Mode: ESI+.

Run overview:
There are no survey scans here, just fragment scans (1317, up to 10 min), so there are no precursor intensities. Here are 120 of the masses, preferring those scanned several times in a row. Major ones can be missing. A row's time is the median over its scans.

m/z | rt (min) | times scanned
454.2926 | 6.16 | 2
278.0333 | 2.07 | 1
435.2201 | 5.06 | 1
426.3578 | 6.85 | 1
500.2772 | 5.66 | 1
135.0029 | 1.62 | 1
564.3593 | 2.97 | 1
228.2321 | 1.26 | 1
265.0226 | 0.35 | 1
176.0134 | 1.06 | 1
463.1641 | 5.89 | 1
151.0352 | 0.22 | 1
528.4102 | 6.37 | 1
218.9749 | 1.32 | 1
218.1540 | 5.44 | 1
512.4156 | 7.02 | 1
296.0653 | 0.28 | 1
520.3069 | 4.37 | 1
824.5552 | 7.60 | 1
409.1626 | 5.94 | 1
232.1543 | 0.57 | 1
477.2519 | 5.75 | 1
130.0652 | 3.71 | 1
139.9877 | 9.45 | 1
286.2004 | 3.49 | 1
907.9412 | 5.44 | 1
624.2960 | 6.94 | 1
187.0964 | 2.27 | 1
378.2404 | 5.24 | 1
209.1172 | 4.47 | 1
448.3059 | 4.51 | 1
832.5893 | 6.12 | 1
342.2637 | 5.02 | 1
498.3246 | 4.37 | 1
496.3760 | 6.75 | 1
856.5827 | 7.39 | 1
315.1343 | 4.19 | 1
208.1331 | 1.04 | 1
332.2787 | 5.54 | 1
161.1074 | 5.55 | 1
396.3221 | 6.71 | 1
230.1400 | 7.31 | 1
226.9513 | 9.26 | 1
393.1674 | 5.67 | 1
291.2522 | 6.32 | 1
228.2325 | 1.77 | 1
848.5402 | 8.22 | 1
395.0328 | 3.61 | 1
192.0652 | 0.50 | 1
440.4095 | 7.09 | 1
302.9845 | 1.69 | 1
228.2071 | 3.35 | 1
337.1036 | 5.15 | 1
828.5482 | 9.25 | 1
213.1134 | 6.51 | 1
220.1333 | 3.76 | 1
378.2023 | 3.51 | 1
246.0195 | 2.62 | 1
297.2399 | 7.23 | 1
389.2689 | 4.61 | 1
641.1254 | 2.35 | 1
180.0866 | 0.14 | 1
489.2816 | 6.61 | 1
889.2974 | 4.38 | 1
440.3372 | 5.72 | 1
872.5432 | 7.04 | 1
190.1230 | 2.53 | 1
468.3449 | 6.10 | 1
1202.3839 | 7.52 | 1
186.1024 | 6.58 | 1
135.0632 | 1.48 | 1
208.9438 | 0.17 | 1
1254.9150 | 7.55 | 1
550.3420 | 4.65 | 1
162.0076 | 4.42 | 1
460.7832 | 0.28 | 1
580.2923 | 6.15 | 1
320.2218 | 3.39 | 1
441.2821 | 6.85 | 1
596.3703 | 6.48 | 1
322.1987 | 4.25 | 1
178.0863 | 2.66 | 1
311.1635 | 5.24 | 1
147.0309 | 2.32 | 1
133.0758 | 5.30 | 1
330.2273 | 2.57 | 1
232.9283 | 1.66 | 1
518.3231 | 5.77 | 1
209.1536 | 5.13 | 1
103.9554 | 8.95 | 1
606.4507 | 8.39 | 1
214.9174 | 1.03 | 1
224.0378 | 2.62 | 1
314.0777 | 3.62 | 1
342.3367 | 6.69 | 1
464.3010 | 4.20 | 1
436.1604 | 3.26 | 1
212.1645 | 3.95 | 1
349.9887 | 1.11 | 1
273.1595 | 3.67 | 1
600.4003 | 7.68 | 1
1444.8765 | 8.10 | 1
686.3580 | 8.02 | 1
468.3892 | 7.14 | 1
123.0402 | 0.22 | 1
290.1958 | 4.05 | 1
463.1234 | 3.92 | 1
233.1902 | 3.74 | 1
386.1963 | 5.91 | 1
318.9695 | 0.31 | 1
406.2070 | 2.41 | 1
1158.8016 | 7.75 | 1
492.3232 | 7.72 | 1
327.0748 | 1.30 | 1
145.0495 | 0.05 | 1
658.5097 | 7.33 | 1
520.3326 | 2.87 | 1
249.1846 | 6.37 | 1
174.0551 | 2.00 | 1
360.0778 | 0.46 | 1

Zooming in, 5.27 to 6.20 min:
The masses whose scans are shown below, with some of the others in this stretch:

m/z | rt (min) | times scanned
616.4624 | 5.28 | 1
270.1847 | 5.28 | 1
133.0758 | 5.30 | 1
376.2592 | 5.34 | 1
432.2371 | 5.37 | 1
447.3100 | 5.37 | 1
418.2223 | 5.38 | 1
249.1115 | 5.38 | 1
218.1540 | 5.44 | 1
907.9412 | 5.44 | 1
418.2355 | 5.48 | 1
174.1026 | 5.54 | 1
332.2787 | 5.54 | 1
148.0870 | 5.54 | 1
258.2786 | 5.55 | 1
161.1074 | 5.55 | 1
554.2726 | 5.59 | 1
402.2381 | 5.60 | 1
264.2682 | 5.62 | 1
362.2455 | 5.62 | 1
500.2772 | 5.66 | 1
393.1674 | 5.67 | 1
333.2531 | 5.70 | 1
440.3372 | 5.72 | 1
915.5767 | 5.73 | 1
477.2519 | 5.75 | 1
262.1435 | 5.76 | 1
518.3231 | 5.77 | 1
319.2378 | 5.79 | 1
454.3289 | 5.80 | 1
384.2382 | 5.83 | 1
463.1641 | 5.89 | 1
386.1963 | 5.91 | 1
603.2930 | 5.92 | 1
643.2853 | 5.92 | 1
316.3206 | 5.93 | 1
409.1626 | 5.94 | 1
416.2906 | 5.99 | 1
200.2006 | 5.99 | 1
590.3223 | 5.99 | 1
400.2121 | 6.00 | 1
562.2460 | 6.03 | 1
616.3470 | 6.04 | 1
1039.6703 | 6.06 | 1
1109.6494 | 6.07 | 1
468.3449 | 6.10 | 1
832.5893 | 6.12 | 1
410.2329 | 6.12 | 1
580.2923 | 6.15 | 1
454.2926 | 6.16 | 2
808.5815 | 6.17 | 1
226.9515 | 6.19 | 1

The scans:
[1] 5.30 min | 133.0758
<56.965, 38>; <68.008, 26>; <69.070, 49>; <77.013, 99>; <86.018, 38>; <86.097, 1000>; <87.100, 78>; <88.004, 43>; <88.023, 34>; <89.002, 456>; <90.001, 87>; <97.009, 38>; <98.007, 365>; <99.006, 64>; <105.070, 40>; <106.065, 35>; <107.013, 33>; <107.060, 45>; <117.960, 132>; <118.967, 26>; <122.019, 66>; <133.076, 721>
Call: Tentative composition C8H9N2+. This spectrum alone may not be enough to confirm it. Much of the strong signal is not assigned to this ion.

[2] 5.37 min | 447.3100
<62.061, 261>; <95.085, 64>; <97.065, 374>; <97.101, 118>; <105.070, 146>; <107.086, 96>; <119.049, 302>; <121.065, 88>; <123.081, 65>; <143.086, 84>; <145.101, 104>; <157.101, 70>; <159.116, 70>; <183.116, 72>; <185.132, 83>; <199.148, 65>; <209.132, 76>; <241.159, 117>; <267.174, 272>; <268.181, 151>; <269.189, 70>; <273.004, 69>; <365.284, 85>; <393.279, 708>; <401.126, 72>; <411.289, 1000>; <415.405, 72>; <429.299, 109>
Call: Ion formula C27H43O5+; adduct and structure open. (p = 0.94).
Peak formulas, by exact mass: 429.299: C27H41O4+; 411.289: C27H39O3+; 393.279: C27H37O2+; 365.284: C26H37O+; 269.189: C19H25O+; 241.159: C17H21O+; 209.132: C16H17+; 199.148: C15H19+; 185.132: C14H17+; 183.116: C14H15+; 159.116: C12H15+; 157.101: C12H13+; 145.101: C11H13+; 143.086: C11H11+; 123.081: C8H11O+; 121.065: C8H9O+; 119.049: C8H7O+; 107.086: C8H11+; 105.070: C8H9+; 97.101: C7H13+; 97.065: C6H9O+; 95.085: C7H11+

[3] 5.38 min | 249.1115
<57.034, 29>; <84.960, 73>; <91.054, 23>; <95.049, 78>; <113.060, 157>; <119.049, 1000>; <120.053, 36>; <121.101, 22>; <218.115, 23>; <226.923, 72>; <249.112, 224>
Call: Ion formula C14H17O4+; adduct and structure open. (p = 0.94).
Peak formulas, by exact mass: 249.112: precursor; 119.049: C8H7O+; 113.060: C6H9O2+; 95.049: C6H7O+

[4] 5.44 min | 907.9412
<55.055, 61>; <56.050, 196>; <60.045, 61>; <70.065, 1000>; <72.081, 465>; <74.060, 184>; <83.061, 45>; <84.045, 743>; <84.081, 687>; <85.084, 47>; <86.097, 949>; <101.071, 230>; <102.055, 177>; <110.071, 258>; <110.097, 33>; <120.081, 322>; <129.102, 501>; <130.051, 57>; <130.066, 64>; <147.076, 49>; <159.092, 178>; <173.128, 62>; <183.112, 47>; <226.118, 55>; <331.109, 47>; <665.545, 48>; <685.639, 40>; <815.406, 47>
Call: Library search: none. Formula: undetermined. Small ions: 159.092 C10H11N2+, 129.102 C6H13N2O+, 120.081 C8H10N+, 110.071 C5H8N3+, 102.055 C4H8NO2+, 101.071 C4H9N2O+, 86.097 C5H12N+, 84.081 C5H10N+, 84.045 C4H6NO+, 74.060 C3H8NO+, 72.081 C4H10N+, 70.065 C4H8N+, 60.045 C2H6NO+, 56.050 C3H6N+, 55.055 C4H7+.

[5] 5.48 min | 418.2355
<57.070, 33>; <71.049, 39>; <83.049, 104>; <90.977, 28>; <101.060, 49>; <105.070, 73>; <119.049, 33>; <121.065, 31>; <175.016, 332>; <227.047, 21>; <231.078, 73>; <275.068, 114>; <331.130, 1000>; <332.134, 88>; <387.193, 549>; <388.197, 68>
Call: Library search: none. Formula candidates: C20H37NO6P+ 0.66. The first would be C20H36NO6P as [M+H]+. Assuming C20H37NO6P+: assigned product ions: 387.193 C19H32O6P+, 331.130 C15H24O6P+, 275.068 C11H16O6P+, 231.078 C10H16O4P+, 175.016 C6H8O4P+, 105.070 C8H9+, 101.060 C5H9O2+, 83.049 C5H7O+. Mass differences fit CH5N to 387.193.

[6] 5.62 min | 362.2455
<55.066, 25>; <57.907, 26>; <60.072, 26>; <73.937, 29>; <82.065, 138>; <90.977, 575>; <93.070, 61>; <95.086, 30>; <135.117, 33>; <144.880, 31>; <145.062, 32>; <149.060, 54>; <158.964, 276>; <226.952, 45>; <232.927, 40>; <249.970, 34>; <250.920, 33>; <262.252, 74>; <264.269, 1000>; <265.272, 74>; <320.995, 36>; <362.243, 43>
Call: Ion formula C18H37NO4P+; adduct and structure open. This scan alone may not settle the call. (p = 0.95).
Peak formulas, by exact mass: 362.243: precursor; 264.269: C18H34N+; 262.252: C18H32N+; 93.070: C7H9+; 82.065: C5H8N+

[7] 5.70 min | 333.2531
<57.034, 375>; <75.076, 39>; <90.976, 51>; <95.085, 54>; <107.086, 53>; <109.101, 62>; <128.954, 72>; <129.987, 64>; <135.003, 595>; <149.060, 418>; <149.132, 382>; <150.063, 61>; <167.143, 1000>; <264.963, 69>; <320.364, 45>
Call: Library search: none. Formula: undetermined. Small ions: 167.143 C11H19O+, 149.132 C11H17+, 109.101 C8H13+, 107.086 C8H11+, 95.085 C7H11+, 57.034 C3H5O+.

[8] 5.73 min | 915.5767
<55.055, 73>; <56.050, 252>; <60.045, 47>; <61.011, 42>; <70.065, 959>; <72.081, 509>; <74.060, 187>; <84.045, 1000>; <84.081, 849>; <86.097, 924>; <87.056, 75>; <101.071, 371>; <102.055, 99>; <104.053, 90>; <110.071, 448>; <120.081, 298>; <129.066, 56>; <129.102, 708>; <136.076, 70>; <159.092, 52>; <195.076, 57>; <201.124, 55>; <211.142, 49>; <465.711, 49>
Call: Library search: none. Formula: undetermined. Small ions: 159.092 C10H11N2+, 136.076 C8H10NO+, 129.102 C6H13N2O+, 129.066 C5H9N2O2+, 120.081 C8H10N+, 110.071 C5H8N3+, 102.055 C4H8NO2+, 101.071 C4H9N2O+, 87.056 C3H7N2O+, 86.097 C5H12N+, 84.081 C5H10N+, 84.045 C4H6NO+, 74.060 C3H8NO+, 72.081 C4H10N+, 70.065 C4H8N+, 56.050 C3H6N+, 55.055 C4H7+.

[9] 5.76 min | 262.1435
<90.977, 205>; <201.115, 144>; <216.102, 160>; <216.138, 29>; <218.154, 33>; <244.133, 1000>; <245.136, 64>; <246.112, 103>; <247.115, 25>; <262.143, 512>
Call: Likely formula C15H19NO3 ([M+H]+, ion C15H20NO3+). (p = 0.84).
Possible structures for C15H19NO3 [M+H]+ (probability): CCN(CC)c1ccc2c(C)c(CO)c(=O)oc2c1 0.36; none of these 0.64
Peak formulas, by exact mass: 262.143: precursor; 246.112: C14H16NO3+; 244.133: C15H18NO2+; 216.102: C13H14NO2+; 201.115: C13H15NO+•

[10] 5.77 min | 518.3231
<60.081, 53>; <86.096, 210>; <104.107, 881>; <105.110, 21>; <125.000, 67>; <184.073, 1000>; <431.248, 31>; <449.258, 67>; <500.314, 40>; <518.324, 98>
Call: [M+H]+ of LPC 18:3, C26H48NO7P (rule-based lipid annotation).
Peak formulas, by exact mass: 518.324: precursor; 500.314: C26H47NO6P+; 184.073: C5H15NO4P+; 125.000: C2H6O4P+; 104.107: C5H14NO+; 86.096: C5H12N+; 60.081: C3H10N+

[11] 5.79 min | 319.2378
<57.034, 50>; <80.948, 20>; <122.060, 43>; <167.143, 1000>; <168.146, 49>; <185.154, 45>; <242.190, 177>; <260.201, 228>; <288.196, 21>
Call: Level 4: C19H30N2O2 | [M+H]+.
Peak formulas, by exact mass: 260.201: C17H26NO+; 242.190: C17H24N+; 185.154: C11H21O2+; 167.143: C11H19O+; 122.060: C7H8NO+; 57.034: C3H5O+

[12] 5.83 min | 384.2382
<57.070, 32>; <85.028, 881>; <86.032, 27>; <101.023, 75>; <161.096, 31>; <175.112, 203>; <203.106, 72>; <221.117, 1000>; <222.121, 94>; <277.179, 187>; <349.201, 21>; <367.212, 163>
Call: Tentative composition C20H34NO6+. (p = 0.72).
Peak formulas, by exact mass: 367.212: C20H31O6+; 277.179: C17H25O3+; 221.117: C13H17O3+; 203.106: C13H15O2+; 175.112: C12H15O+; 101.023: C4H5O3+; 85.028: C4H5O2+

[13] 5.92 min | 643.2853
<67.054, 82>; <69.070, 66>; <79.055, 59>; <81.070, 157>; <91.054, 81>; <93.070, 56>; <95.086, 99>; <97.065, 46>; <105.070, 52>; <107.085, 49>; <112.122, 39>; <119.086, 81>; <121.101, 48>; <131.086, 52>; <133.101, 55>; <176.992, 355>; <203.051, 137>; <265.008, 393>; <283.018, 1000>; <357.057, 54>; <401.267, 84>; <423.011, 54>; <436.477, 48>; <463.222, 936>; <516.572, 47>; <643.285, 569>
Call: Lipid LPI 20:4 (C29H49O12P, [M+Na]+); chains and positions are not fixed. (p = 0.90).
Peak formulas, by exact mass: 643.285: precursor; 463.222: C23H37NaO6P+; 283.018: C6H13NaO9P+; 265.008: C6H11NaO8P+; 176.992: C3H7NaO5P+; 133.101: C10H13+; 131.086: C10H11+; 121.101: C9H13+; 119.086: C9H11+; 107.085: C8H11+; 105.070: C8H9+; 97.065: C6H9O+; 95.086: C7H11+; 93.070: C7H9+; 91.054: C7H7+; 81.070: C6H9+; 79.055: C6H7+; 69.070: C5H9+; 67.054: C5H7+

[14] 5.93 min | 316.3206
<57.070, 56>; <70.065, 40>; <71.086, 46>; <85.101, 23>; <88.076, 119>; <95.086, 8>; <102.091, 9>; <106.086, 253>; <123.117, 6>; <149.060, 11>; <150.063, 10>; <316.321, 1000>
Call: Ion formula C19H42NO2+; adduct and structure open. (p = 1.00).
Peak formulas, by exact mass: 316.321: precursor; 85.101: C6H13+; 71.086: C5H11+; 57.070: C4H9+

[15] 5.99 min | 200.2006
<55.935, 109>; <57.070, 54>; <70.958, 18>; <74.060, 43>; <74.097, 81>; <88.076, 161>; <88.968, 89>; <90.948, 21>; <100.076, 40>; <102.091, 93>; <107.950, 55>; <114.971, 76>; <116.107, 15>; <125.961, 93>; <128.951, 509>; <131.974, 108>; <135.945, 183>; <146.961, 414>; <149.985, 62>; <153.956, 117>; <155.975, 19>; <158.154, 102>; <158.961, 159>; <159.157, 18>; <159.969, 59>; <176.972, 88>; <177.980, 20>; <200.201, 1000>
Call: Likely formula C12H25NO ([M+H]+, ion C12H26NO+). Much of the strong signal is not assigned to this ion.

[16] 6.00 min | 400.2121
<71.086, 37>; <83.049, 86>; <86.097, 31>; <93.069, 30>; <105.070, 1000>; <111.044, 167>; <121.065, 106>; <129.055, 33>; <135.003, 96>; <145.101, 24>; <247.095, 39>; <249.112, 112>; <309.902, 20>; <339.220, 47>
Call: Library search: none. Formula candidates: C23H30NO5+ 0.85. The first would be C23H29NO5 as [M+H]+. Assuming C23H30NO5+: assigned product ions: 249.112 C14H17O4+, 121.065 C8H9O+, 111.044 C6H7O2+, 105.070 C8H9+, 83.049 C5H7O+.

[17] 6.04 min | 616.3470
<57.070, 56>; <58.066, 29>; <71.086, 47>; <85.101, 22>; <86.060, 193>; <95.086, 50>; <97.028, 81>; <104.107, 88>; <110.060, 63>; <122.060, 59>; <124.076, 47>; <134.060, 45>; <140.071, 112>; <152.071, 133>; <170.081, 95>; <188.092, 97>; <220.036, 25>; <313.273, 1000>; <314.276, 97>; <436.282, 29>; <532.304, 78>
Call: Likely formula C27H54NO12P ([M+H]+, ion C27H55NO12P+). (p = 0.98). Class: Glycerophospholipids.
Peak formulas, by exact mass: 532.304: C26H47NO8P+; 313.273: C19H37O3+; 188.092: C8H14NO4+; 170.081: C8H12NO3+; 152.071: C8H10NO2+; 140.071: C7H10NO2+; 134.060: C8H8NO+; 124.076: C7H10NO+; 122.060: C7H8NO+; 110.060: C6H8NO+; 104.107: C5H14NO+; 97.028: C5H5O2+; 95.086: C7H11+; 86.060: C4H8NO+; 71.086: C5H11+; 57.070: C4H9+

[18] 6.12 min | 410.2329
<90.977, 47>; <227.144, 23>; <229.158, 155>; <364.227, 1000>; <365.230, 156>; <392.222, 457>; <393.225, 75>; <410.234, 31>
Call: Likely formula C25H31NO4 ([M+H]+, ion C25H32NO4+). (p = 0.90).
Peak formulas, by exact mass: 410.234: precursor; 392.222: C25H30NO3+; 364.227: C24H30NO2+; 229.158: C16H21O+

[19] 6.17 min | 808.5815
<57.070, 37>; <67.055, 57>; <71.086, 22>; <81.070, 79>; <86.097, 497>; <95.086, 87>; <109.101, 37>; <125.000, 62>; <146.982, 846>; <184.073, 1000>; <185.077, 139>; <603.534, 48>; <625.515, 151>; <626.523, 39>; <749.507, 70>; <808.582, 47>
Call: Tentative composition C44H84NNaO8P+. (p = 0.52).
Peak formulas, by exact mass: 808.582: precursor; 749.507: C41H75NaO8P+; 146.982: C2H5NaO4P+; 95.086: C7H11+; 86.097: C5H12N+; 81.070: C6H9+; 67.055: C5H7+

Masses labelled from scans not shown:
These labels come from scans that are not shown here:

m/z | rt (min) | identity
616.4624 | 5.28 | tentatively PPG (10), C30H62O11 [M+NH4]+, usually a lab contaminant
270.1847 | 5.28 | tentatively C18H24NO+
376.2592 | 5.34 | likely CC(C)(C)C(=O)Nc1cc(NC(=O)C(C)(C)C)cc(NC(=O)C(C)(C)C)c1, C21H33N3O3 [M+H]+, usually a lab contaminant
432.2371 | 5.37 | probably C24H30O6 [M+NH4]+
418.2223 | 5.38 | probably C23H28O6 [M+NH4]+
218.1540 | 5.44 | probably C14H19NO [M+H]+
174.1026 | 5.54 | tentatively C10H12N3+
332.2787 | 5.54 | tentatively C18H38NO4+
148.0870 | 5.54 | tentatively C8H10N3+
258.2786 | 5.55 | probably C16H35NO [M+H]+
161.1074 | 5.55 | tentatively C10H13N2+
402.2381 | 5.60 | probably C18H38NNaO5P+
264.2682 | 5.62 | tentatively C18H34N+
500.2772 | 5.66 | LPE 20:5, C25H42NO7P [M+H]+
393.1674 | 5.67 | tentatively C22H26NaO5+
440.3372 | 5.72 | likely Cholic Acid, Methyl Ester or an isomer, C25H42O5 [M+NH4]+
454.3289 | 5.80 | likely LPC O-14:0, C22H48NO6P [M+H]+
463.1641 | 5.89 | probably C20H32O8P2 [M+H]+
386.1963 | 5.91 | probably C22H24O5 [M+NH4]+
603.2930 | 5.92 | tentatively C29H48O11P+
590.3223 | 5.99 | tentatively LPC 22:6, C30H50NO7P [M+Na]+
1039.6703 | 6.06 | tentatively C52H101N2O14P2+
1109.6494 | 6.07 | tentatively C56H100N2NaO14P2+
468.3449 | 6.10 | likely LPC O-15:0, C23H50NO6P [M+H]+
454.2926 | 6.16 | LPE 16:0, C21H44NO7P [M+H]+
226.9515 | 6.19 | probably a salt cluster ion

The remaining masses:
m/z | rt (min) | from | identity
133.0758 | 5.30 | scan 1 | tentatively C8H9N2+ (the spectrum may be mixed)
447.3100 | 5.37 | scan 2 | C27H43O5+
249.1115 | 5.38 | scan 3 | C14H17O4+
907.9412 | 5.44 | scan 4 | unassigned
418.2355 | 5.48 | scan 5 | unassigned
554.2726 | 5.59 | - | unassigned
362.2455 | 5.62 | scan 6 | probably C18H37NO4P+
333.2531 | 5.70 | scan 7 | unassigned
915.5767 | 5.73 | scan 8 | unassigned
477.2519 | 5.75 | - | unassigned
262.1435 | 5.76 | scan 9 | probably C15H19NO3 [M+H]+
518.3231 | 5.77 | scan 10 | LPC 18:3, C26H48NO7P [M+H]+
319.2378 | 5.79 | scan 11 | probably C19H30N2O2 [M+H]+
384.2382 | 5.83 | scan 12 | tentatively C20H34NO6+
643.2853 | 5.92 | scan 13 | LPI 20:4, C29H49O12P [M+Na]+
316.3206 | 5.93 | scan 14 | C19H42NO2+
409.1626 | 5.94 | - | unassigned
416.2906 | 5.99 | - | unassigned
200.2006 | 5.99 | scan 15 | probably C12H25NO [M+H]+ (the spectrum may be mixed)
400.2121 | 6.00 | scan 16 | unassigned
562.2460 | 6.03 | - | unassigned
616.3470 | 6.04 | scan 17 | probably C27H54NO12P [M+H]+
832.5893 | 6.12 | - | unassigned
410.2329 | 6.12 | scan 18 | probably C25H31NO4 [M+H]+
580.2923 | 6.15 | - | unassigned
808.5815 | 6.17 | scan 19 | tentatively C44H84NNaO8P+